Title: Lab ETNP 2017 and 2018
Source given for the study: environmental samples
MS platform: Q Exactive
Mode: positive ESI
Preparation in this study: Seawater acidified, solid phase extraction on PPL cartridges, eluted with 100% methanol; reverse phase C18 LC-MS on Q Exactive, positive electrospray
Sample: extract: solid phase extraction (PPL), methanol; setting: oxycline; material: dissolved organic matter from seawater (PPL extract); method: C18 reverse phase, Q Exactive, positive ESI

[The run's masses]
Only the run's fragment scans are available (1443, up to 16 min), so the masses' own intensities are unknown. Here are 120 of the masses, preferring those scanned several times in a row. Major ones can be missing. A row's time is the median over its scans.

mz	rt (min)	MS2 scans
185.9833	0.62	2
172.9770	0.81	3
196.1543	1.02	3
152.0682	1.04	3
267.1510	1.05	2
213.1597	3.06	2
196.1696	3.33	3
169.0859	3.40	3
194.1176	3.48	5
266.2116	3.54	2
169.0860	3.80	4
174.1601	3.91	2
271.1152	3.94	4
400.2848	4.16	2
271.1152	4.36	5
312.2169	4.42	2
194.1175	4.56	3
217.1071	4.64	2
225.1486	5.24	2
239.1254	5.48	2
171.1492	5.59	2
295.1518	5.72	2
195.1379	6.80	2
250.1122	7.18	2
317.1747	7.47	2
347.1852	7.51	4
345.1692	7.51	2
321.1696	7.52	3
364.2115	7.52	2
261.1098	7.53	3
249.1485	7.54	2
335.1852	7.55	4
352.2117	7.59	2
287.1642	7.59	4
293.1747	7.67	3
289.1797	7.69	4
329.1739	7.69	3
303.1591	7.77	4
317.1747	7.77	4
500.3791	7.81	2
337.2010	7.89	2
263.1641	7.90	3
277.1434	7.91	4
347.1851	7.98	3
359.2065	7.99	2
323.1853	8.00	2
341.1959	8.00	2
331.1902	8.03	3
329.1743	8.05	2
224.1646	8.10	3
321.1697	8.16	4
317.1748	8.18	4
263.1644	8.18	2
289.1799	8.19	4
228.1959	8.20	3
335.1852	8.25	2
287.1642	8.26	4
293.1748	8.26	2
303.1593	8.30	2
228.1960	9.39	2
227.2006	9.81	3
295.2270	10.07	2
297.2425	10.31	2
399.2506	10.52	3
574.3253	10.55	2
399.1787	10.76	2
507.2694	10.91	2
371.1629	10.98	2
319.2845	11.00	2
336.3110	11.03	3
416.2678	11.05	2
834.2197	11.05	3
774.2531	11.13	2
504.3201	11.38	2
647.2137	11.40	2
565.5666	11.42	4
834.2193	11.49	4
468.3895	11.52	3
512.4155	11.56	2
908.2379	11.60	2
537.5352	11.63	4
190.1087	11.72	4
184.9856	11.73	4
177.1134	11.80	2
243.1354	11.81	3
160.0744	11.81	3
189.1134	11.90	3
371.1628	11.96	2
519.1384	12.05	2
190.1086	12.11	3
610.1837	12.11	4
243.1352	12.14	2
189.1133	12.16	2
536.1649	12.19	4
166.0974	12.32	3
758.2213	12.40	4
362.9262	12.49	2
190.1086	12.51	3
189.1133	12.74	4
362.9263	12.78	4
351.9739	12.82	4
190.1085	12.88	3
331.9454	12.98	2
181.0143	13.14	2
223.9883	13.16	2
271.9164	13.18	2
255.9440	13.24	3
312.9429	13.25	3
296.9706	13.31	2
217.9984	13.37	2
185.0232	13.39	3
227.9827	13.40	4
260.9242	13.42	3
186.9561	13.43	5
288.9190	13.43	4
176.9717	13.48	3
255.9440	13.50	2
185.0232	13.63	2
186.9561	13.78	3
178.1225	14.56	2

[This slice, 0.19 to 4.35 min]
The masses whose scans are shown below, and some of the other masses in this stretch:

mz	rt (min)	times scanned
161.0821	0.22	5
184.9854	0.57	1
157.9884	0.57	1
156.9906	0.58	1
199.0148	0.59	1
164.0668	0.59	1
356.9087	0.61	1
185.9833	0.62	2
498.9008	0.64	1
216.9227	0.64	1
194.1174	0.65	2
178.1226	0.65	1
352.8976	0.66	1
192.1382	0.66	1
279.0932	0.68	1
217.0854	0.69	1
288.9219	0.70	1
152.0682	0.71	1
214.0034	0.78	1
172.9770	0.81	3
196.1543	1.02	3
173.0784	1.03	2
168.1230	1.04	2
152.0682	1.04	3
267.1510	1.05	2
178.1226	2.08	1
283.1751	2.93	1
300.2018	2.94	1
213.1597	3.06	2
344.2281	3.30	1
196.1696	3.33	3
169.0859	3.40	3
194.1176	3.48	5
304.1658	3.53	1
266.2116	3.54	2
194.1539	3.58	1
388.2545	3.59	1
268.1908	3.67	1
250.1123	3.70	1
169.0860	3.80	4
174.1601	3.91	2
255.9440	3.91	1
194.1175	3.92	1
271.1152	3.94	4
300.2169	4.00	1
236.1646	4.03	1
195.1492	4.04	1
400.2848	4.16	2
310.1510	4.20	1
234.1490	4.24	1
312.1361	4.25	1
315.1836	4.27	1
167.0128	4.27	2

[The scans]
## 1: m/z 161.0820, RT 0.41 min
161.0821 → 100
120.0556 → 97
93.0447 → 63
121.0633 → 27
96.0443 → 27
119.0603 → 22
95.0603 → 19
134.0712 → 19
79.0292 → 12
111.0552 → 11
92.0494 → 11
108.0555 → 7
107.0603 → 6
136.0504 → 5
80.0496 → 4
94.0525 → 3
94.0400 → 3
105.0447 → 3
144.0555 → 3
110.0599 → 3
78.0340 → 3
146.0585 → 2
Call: Fragment formulas: 134.0712 C7H8N3+, 120.0556 C6H6N3+, 119.0603 C7H7N2+, 95.0603 C5H7N2+, 93.0447 C5H5N2+, 79.0292 C4H3N2+. The ion is C8H9N4+. Estimated probability 1.00.

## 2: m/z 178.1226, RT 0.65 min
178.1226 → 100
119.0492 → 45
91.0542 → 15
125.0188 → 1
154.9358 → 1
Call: Fragments: 119.0492 C8H7O+, 91.0542 C7H7+. The ion is C11H16NO+. Estimated probability 1.00.
Possible structures for C11H16NO [M]+ (probability): trimethyl(phenacyl)azanium, C[N+](C)(C)CC(=O)c1ccccc1 (0.18); (2-formylphenyl)methyl-trimethylazanium, C[N+](C)(C)Cc1ccccc1C=O (0.05); [(E)-2-(4-hydroxyphenyl)ethenyl]-trimethylazanium, C[N+](C)(C)C=Cc1ccc(O)cc1 (0.05); other (0.72)

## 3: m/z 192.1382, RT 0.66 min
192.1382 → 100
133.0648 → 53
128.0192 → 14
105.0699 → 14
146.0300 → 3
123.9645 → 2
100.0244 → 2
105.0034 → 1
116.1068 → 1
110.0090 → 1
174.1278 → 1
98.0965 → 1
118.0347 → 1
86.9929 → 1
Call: Fragment formulas: 133.0648 C9H9O+, 105.0699 C8H9+. The ion is C12H18NO+. Estimated probability 0.91.

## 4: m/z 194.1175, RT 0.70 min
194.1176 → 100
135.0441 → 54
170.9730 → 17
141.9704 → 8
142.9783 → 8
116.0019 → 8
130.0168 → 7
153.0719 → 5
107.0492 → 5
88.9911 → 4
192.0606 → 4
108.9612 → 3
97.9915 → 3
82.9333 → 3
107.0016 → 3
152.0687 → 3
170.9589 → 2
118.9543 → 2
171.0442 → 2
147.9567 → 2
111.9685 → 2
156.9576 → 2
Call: Assigned ions: 135.0441 C8H7O2+, 107.0492 C7H7O+. The ion is C11H16NO2+. Estimated probability 0.93.

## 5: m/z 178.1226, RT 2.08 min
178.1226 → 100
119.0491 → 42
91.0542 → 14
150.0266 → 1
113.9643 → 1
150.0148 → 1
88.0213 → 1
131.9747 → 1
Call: Fragments: 119.0491 C8H7O+, 91.0542 C7H7+. The ion is C11H16NO+. Estimated probability 1.00.
Possible structures for C11H16NO [M]+ (probability): trimethyl(phenacyl)azanium, C[N+](C)(C)CC(=O)c1ccccc1 (0.31); other (0.69)

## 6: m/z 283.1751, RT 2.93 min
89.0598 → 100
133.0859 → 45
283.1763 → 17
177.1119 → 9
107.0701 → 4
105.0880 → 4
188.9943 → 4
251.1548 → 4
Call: [M+H]+ of C12H26O7, probably Hexaethylene glycol, OCCOCCOCCOCCOCCOCCO. Estimated probability 0.83.
Possible structures for C12H26O7 [M+H]+ (probability): Hexaethylene glycol, OCCOCCOCCOCCOCCOCCO (0.83); other (0.17)

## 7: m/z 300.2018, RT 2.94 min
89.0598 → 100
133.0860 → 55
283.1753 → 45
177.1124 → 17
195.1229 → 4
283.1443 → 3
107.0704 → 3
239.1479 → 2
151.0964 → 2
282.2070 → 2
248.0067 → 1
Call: Comes out with scan 6, and the two masses fit one molecule, C12H26O7, as [M+H]+ there and [M+NH4]+ here. Assigned product ions: 133.0860 C6H13O3+, 89.0598 C4H9O2+. Hexaethylene glycol, OCCOCCOCCOCCOCCOCCO; C12H26O7, [M+NH4]+. No standard was run. Estimated probability 0.95. Likely class: Organooxygen compounds.
Possible structures for C12H26O7 [M+NH4]+ (probability): Hexaethylene glycol, OCCOCCOCCOCCOCCOCCO (0.95); other (0.05)

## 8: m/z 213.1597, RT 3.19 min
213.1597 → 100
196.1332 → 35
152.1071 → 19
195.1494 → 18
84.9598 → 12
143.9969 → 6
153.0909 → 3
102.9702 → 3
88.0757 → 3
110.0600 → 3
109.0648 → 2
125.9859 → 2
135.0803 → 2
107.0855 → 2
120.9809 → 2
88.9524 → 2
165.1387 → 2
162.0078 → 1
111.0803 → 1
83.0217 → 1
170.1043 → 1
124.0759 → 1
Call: The ion is C11H21N2O2+. Estimated probability 0.99.

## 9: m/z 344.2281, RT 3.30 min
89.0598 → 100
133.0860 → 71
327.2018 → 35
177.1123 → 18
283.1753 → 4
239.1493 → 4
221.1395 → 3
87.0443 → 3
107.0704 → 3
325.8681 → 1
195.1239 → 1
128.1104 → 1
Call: Peaks explained: 327.2018 C14H31O8+, 177.1123 C8H17O4+, 133.0860 C6H13O3+, 89.0598 C4H9O2+. heptaethylene glycol, OCCOCCOCCOCCOCCOCCOCCO; C14H30O8, [M+NH4]+. No standard was run. Estimated probability 0.96. Likely class: Organooxygen compounds.
Possible structures for C14H30O8 [M+NH4]+ (probability): heptaethylene glycol, OCCOCCOCCOCCOCCOCCOCCO (0.96); other (0.04)

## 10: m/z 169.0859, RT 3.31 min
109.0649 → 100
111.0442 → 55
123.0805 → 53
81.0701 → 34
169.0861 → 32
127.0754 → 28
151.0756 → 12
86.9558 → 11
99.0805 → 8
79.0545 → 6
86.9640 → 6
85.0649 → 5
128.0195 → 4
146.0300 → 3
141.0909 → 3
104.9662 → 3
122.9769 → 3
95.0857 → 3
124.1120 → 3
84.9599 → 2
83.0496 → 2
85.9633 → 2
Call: Fragment formulas: 123.0805 C8H11O+, 111.0442 C6H7O2+, 109.0649 C7H9O+. C9H13O3+; most likely C9H12O3 as [M+H]+. No structure assigned. Estimated probability 0.81.
Possible structures for C9H12O3 [M+H]+ (probability): 3-methyl-2-(3-oxobutyl)-2H-furan-5-one, CC(=O)CCC1OC(=O)C=C1C (0.27); 3,5-dimethyl-5-(2-oxopropyl)furan-2-one, CC(=O)CC1(C)C=C(C)C(=O)O1 (0.14); CC(=O)CCC1=C(C)COC1=O (in silico) (0.05); other (0.54)

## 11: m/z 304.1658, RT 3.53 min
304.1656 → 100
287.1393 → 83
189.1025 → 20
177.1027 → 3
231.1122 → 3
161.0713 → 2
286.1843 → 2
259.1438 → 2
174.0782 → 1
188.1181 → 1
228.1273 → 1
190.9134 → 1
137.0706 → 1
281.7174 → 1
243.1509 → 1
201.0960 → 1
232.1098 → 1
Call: Fragments: 287.1393 C16H19N2O3+, 189.1025 C11H13N2O+. The ion is C16H22N3O3+. Estimated probability 0.97.

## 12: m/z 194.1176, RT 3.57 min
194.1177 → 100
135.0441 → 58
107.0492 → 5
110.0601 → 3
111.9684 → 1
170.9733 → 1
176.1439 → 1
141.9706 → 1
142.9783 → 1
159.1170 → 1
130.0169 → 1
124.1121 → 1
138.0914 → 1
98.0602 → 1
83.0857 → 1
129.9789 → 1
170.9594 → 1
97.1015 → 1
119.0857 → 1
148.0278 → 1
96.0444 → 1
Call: Fragment formulas: 135.0441 C8H7O2+, 110.0601 C6H8NO+, 107.0492 C7H7O+. The ion is C11H16NO2+. Estimated probability 0.99.

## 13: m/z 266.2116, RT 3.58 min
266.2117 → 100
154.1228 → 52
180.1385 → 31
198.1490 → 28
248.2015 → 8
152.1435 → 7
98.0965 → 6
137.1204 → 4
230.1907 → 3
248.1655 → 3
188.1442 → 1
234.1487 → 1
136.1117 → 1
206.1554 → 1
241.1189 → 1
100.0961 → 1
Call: The ion is C16H28NO2+. Estimated probability 0.99.

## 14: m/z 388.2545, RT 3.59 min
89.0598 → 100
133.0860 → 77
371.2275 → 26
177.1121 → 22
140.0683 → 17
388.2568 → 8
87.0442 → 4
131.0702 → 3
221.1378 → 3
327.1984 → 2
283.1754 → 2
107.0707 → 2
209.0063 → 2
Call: Peaks explained: 371.2275 C16H35O9+, 177.1121 C8H17O4+, 133.0860 C6H13O3+, 89.0598 C4H9O2+. Octaethylene glycol, OCCOCCOCCOCCOCCOCCOCCOCCO; C16H34O9, [M+NH4]+. No standard was run. Estimated probability 0.90. Likely class: Organooxygen compounds.
Possible structures for C16H34O9 [M+NH4]+ (probability): Octaethylene glycol, OCCOCCOCCOCCOCCOCCOCCOCCO (0.90); other (0.10)

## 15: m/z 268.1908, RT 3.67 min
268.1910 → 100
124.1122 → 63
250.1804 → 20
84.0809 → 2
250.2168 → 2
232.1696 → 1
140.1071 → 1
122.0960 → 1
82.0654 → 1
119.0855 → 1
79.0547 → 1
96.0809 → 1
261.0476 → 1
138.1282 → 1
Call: Assigned product ions: 250.1804 C15H24NO2+, 124.1122 C8H14N+. C15H26NO3+; most likely C15H25NO3 as [M+H]+. No structure assigned. Estimated probability 0.87.

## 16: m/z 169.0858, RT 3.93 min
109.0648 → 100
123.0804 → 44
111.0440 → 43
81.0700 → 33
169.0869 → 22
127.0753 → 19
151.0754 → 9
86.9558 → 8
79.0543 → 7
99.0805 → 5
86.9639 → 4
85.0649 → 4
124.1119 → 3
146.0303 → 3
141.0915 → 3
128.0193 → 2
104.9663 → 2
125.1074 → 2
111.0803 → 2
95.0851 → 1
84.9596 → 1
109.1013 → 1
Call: Peaks explained: 123.0804 C8H11O+, 111.0440 C6H7O2+, 109.0648 C7H9O+. The ion is C9H13O3+. Estimated probability 1.00.
Possible structures for C9H12O3 [M+H]+ (probability): 3-methyl-2-(3-oxobutyl)-2H-furan-5-one, CC(=O)CCC1OC(=O)C=C1C (0.18); Epoxyoxophorone, CC1(C)CC(=O)C2OC2(C)C1=O (0.04); 2-(3-oxobutyl)cyclopentane-1,3-dione, CC(=O)CCC1C(=O)CCC1=O (0.03); CC(=O)CCC1=C(C)COC1=O (in silico) (0.03); other (0.72)

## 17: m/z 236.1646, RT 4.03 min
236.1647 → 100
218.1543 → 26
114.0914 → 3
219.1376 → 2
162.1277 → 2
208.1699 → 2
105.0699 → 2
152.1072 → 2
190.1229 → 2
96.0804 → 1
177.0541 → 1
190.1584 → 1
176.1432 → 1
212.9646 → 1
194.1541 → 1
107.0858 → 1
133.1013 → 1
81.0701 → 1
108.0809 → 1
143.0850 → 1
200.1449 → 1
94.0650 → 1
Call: The ion is C14H22NO2+. Estimated probability 1.00.

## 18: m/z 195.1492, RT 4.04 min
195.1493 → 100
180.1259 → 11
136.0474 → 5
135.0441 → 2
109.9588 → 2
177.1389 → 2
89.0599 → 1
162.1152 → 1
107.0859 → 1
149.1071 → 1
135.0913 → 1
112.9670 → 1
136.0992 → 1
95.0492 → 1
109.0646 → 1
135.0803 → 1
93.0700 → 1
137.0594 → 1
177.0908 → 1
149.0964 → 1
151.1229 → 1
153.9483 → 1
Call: Assigned ions: 177.1389 C11H17N2+, 149.1071 C9H13N2+, 107.0859 C8H11+. The ion is C11H19N2O+. Estimated probability 0.93.

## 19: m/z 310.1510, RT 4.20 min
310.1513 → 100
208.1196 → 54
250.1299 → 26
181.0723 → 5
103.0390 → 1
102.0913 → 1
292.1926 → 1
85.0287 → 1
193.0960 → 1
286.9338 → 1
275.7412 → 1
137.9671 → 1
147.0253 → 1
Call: Mass differences fit C2H4O2 to 250.1299. Peaks explained: 250.1299 C11H16N5O2+, 208.1196 C9H14N5O+, 181.0723 C7H9N4O2+. Ion formula probably C13H20N5O4+. Estimated probability 0.60.

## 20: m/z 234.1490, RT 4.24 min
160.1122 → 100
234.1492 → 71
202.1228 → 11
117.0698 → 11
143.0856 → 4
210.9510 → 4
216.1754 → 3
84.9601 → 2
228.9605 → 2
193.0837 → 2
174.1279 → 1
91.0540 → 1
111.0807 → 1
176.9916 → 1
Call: Fragment formulas: 202.1228 C13H16NO+, 160.1122 C11H14N+, 143.0856 C11H11+, 117.0698 C9H9+. The ion is C14H20NO2+. Estimated probability 1.00.

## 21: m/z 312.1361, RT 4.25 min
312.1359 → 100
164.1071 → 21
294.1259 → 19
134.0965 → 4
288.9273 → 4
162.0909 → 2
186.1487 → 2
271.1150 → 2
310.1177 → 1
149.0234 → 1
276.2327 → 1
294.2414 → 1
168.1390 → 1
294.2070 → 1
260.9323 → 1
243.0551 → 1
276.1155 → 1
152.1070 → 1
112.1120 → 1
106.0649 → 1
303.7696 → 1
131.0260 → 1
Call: Mass differences fit H2O to 294.1259. Ion formula probably C17H23KNO2+. Another ion of the same compound would help confirm this. Estimated probability 0.52.

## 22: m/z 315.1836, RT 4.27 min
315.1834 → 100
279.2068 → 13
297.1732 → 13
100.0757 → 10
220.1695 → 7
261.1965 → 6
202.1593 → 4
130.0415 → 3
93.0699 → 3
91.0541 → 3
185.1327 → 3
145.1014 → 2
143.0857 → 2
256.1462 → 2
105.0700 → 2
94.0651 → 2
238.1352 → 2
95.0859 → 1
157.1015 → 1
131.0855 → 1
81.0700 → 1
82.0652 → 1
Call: Mass differences fit H2O to 297.1732, HCl to 279.2068. Low-mass fragments fit 145.1014 C11H13+, 143.0857 C11H11+, 100.0757 C5H10NO+, 93.0699 C7H9+, 91.0541 C7H7+. Tentative formulas, best first: C16H28ClN2O2+ 0.20.

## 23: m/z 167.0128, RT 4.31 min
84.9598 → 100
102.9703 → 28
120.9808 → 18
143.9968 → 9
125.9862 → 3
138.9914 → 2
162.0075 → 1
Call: Likely inorganic or metal-containing ion. Estimated probability 0.80.

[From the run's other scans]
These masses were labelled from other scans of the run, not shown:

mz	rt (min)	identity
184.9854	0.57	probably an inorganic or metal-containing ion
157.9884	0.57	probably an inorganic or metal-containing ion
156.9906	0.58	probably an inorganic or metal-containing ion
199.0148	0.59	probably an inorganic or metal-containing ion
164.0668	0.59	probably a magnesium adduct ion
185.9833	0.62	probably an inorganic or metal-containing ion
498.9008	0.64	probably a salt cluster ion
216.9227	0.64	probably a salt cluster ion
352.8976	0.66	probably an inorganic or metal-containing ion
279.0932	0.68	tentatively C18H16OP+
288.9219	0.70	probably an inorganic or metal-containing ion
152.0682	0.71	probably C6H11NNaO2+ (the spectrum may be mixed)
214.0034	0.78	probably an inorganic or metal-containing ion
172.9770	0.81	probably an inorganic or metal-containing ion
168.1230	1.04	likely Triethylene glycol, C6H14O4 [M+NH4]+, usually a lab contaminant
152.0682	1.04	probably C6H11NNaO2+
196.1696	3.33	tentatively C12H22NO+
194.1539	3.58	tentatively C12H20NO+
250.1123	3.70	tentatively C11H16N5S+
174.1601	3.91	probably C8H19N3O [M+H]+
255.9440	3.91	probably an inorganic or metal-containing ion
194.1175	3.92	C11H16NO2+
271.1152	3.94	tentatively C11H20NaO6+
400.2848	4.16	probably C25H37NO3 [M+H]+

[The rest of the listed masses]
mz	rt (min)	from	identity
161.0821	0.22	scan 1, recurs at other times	C8H9N4+ (perhaps background, or a peak's tail)
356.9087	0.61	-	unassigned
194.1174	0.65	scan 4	C11H16NO2+
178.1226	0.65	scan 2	C11H16NO+
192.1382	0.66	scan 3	C12H18NO+
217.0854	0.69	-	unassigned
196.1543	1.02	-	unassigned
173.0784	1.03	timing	probably [M+Na]+ of the molecule that gives 168.1230 (likely Triethylene glycol), usually a lab contaminant
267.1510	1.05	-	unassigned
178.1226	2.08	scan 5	C11H16NO+
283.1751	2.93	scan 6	likely Hexaethylene glycol, C12H26O7 [M+H]+, usually a lab contaminant
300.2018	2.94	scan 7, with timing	probably [M+NH4]+ of the molecule that gives 283.1751 (likely Hexaethylene glycol), usually a lab contaminant
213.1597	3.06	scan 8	C11H21N2O2+
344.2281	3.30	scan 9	heptaethylene glycol, C14H30O8 [M+NH4]+, usually a lab contaminant
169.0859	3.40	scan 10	probably C9H12O3 [M+H]+
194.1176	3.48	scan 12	C11H16NO2+
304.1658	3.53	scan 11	C16H22N3O3+
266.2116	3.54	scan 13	C16H28NO2+
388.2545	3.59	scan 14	Octaethylene glycol, C16H34O9 [M+NH4]+, usually a lab contaminant
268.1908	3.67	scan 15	probably C15H25NO3 [M+H]+
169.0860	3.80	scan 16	C9H13O3+
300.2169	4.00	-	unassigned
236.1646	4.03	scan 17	C14H22NO2+
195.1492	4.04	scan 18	C11H19N2O+
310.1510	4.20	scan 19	tentatively C13H20N5O4+
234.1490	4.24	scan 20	C14H20NO2+
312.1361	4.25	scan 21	tentatively C17H23KNO2+
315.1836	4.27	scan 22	unassigned
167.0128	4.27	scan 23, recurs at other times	probably an inorganic or metal-containing ion (perhaps background, or a peak's tail)

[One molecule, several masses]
- At 1.04 min, 2 masses probably come from one molecule, likely Triethylene glycol (C6H14O4), usually a lab contaminant: 168.1230 [M+NH4]+ and 173.0784 [M+Na]+.
- At 2.93 min, 2 masses probably come from one molecule, likely Hexaethylene glycol (C12H26O7), usually a lab contaminant: 283.1751 [M+H]+ and 300.2018 [M+NH4]+.